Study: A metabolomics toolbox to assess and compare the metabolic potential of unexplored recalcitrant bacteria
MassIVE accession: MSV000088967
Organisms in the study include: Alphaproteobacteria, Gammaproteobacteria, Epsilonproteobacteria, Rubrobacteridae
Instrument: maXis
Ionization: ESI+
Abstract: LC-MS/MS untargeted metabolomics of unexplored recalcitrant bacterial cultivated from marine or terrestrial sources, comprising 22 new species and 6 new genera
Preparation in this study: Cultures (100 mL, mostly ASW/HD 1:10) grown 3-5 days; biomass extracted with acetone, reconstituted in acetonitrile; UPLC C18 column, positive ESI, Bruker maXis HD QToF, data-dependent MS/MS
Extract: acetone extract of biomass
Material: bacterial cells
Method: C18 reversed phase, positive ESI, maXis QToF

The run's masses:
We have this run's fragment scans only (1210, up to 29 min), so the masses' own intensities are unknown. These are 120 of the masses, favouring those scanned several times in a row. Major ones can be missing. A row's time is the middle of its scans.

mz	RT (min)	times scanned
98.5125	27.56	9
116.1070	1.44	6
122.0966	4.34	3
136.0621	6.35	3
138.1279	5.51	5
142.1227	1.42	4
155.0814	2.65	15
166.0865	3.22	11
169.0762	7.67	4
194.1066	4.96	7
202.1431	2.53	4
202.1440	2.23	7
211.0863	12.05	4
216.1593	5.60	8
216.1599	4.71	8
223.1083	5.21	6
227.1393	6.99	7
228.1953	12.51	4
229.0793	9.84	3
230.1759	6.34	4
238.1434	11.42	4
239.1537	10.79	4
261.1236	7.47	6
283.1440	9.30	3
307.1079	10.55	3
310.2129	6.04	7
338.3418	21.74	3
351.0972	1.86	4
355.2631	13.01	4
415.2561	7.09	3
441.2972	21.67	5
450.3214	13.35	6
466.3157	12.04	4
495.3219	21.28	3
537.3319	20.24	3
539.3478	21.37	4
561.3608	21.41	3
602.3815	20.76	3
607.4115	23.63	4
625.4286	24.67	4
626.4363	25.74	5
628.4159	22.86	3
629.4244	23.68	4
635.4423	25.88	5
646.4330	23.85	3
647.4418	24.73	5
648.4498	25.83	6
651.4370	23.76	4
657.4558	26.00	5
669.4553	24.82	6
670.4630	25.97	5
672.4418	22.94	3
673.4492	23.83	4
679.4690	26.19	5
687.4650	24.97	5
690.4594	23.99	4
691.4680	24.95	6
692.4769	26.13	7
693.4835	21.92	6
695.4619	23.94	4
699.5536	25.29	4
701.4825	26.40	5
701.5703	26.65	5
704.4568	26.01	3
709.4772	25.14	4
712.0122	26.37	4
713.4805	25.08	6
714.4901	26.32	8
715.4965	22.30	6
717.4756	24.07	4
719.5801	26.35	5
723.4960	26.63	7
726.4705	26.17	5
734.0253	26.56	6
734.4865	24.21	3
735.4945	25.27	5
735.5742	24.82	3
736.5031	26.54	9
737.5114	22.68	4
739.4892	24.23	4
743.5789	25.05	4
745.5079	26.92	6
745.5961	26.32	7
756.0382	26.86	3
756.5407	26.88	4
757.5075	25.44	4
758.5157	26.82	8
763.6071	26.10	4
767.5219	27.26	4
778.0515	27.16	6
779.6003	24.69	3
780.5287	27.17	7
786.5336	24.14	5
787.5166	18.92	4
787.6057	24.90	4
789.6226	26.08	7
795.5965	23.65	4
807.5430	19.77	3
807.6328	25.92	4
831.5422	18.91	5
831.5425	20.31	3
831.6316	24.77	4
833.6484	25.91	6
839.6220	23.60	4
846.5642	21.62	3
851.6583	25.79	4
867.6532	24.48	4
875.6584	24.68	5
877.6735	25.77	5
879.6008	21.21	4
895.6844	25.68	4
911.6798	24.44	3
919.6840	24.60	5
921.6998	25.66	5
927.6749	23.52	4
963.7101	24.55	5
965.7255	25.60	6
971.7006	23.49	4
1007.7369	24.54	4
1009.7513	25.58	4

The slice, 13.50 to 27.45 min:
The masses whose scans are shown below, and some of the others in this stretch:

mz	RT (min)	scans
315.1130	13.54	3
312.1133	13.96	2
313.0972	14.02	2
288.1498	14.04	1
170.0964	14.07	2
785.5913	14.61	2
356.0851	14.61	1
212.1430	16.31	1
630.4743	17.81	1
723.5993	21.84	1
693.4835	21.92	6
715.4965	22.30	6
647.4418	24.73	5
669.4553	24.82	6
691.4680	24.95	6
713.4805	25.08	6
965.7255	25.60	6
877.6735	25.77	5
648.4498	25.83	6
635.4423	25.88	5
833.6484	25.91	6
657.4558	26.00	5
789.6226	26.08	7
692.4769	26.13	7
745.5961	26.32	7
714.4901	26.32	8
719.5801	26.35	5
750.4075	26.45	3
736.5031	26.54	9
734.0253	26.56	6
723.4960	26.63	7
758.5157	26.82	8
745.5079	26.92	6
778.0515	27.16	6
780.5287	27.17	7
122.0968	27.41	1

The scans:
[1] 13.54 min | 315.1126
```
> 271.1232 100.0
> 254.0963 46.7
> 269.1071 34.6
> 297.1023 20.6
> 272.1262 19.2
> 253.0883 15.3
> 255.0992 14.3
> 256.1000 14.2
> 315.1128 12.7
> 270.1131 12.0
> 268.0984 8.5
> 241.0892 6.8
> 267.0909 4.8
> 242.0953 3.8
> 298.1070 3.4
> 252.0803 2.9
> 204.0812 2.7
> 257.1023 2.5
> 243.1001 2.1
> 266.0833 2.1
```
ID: Ion C20H15N2O2+, likely [M+H]+ of C20H14N2O2; structure open. Estimated probability 0.78.

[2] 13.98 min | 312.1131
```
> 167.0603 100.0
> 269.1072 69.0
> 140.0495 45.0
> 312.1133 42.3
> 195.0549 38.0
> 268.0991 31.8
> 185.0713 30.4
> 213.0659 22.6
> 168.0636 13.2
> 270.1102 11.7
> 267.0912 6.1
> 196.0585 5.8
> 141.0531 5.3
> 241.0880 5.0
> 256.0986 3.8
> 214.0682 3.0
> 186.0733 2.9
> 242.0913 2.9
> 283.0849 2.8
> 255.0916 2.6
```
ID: Ion C20H14N3O+, likely [M+H]+ of C20H13N3O; structure open. Estimated probability 0.91.
Candidates for C20H13N3O [M+H]+, with the chance of each:
  0.50 (1H-Indol-3-yl)(9H-pyrido[3,4-b]indol-1-yl)methanone, O=C(c1c[nH]c2ccccc12)c1nccc2c1[nH]c1ccccc12
  0.12 Marinoquinoline F, O=C(c1c[nH]c2ccccc12)c1nc2ccccc2c2cc[nH]c12
  0.38 something else

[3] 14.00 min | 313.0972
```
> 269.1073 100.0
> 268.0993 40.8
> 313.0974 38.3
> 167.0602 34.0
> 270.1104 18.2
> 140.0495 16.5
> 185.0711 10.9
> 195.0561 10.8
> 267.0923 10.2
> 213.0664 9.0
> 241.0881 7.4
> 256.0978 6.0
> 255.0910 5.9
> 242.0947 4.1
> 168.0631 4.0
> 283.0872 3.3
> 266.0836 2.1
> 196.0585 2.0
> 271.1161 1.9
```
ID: Precursor loses CO2 to 269.1073, CH2O2 to 267.0923. Assigned product ions: 269.1073 C19H13N2+, 167.0602 C11H7N2+. Ion formula probably C20H13N2O2+. Estimated probability 0.53.

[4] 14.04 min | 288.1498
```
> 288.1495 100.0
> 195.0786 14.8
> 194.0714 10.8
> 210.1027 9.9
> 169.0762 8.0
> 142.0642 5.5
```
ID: Fragments: 210.1027 C13H12N3+, 194.0714 C12H8N3+, 169.0762 C11H9N2+. Ion C19H18N3+, likely [M+H]+ of C19H17N3; structure open. Estimated probability 0.86.
Candidates for C19H17N3 [M+H]+, with the chance of each:
  0.23 4-benzyl-8-ethyl-5H-pyrimido[5,4-b]indole, CCc1ccc2[nH]c3c(Cc4ccccc4)ncnc3c2c1
  0.07 3-benzyl-5-(4-ethenylphenyl)pyrazin-2-amine, C=Cc1ccc(-c2cnc(N)c(Cc3ccccc3)n2)cc1
  0.70 something else

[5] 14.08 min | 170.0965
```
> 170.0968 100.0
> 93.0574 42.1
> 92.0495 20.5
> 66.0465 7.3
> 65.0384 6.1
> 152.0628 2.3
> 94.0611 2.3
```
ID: Assigned product ions: 92.0495 C6H6N+, 65.0384 C5H5+. [M+H]+, C12H11N, c1ccc(Nc2ccccc2)cc1, Diphenylamine [level 2]

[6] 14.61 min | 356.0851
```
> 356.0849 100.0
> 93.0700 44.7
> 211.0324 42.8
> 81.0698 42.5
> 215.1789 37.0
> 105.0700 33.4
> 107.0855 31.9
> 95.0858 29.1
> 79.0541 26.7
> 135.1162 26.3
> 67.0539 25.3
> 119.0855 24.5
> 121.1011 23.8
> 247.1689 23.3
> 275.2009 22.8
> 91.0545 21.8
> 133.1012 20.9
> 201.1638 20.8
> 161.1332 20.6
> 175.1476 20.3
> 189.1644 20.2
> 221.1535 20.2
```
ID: By mass alone: 107.0855 C8H11+, 105.0700 C8H9+, 95.0858 C7H11+, 93.0700 C7H9+, 81.0698 C6H9+.

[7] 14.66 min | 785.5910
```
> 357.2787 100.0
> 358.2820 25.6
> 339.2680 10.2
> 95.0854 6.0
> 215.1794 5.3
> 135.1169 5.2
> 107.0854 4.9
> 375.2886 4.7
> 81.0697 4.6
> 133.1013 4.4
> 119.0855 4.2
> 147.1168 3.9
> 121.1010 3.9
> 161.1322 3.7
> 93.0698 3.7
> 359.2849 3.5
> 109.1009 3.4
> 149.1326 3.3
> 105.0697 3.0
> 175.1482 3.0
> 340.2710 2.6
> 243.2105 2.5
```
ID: Ion formula C48H81O8+; adduct and structure open. Estimated probability 1.00. Class: Steroids and steroid derivatives.

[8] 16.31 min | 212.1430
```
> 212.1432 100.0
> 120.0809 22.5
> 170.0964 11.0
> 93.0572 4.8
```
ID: Ion C15H18N+, likely [M+H]+ of C15H17N; structure open. Estimated probability 1.00. Class: Benzene and substituted derivatives.
Candidates for C15H17N [M+H]+, with the chance of each:
  0.46 N-phenyl-4-propan-2-ylaniline, CC(C)c1ccc(Nc2ccccc2)cc1
  0.54 something else

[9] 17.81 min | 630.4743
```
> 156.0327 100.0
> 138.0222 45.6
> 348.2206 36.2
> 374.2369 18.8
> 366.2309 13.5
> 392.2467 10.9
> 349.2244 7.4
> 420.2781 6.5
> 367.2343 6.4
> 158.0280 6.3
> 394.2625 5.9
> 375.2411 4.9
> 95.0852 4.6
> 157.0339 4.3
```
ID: Ion formula probably C35H68NO6S+. Estimated probability 0.70.

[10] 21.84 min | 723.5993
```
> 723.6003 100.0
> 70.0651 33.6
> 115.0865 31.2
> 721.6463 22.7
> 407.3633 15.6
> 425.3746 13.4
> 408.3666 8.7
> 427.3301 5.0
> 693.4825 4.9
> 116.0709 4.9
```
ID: By mass alone: 116.0709 C5H10NO2+, 115.0865 C5H11N2O+, 70.0651 C4H8N+. Commonly read as 70.0651 (proline immonium), though other structures fit.

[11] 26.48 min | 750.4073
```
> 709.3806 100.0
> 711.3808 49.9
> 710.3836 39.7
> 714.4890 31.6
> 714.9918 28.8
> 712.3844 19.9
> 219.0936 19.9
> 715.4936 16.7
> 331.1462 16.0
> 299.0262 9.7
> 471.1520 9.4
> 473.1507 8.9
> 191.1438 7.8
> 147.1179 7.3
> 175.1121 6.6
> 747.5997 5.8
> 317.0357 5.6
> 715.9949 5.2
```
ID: Precursor ion composition C42H50F2N9O2+; no structure assigned.

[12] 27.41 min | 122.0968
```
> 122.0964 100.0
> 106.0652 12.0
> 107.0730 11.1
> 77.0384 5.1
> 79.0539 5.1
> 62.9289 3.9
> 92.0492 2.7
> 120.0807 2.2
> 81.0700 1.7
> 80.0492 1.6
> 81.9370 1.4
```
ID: Fragments: 106.0652 C7H8N+, 92.0492 C6H6N+, 81.0700 C6H9+, 80.0492 C5H6N+, 79.0539 C6H7+, 77.0384 C6H5+. Ion C8H12N+, likely [M+H]+ of C8H11N; structure open. Estimated probability 0.92.
Candidates for C8H11N [M+H]+, with the chance of each:
  0.27 2,4,6-Trimethylpyridine, Cc1cc(C)nc(C)c1
  0.06 2,3,6-trimethylpyridine, Cc1ccc(C)c(C)n1
  0.04 2,3,5-Trimethylpyridine, Cc1cnc(C)c(C)c1
  0.63 something else

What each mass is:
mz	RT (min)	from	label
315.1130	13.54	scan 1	probably C20H14N2O2 [M+H]+
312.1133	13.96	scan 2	probably C20H13N3O [M+H]+
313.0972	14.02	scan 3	tentatively C20H13N2O2+
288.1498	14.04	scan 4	probably C19H17N3 [M+H]+
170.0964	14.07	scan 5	putatively Diphenylamine, C12H11N [M+H]+
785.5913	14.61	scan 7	C48H81O8+
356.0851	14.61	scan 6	not assigned
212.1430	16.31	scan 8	probably C15H17N [M+H]+
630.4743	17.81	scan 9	tentatively C35H68NO6S+
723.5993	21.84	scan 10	not assigned
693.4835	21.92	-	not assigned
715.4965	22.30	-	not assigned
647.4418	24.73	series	likely an ethoxylated polymer, one of a series 44.026 Da apart in neutral mass
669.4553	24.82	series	likely an ethoxylated polymer, one of a series 44.026 Da apart in neutral mass
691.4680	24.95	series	likely an ethoxylated polymer, one of a series 44.026 Da apart in neutral mass
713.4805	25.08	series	likely an ethoxylated polymer, one of a series 44.026 Da apart in neutral mass
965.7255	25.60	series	likely an ethoxylated polymer, one of a series 44.026 Da apart in neutral mass
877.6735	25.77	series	likely an ethoxylated polymer, one of a series 44.026 Da apart in neutral mass
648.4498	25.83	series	likely an ethoxylated polymer, one of a series 44.026 Da apart in neutral mass
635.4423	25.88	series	likely an ethoxylated polymer, one of a series 44.026 Da apart in neutral mass
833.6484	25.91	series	likely an ethoxylated polymer, one of a series 44.026 Da apart in neutral mass
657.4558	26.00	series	likely an ethoxylated polymer, one of a series 44.026 Da apart in neutral mass
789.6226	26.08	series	likely an ethoxylated polymer, one of a series 44.026 Da apart in neutral mass
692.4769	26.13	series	likely an ethoxylated polymer, one of a series 44.026 Da apart in neutral mass
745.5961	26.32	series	likely an ethoxylated polymer, one of a series 44.026 Da apart in neutral mass
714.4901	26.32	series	likely an ethoxylated polymer, one of a series 44.026 Da apart in neutral mass
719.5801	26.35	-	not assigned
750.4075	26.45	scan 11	C42H50F2N9O2+
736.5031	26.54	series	likely an ethoxylated polymer, one of a series 44.026 Da apart in neutral mass
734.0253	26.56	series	likely an ethoxylated polymer, one of a series 44.026 Da apart in neutral mass
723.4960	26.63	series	likely an ethoxylated polymer, one of a series 44.026 Da apart in neutral mass
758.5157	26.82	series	likely an ethoxylated polymer, one of a series 44.026 Da apart in neutral mass
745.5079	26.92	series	likely an ethoxylated polymer, one of a series 44.026 Da apart in neutral mass
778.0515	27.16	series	likely an ethoxylated polymer, one of a series 44.026 Da apart in neutral mass
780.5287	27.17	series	likely an ethoxylated polymer, one of a series 44.026 Da apart in neutral mass
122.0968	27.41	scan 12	probably C8H11N [M+H]+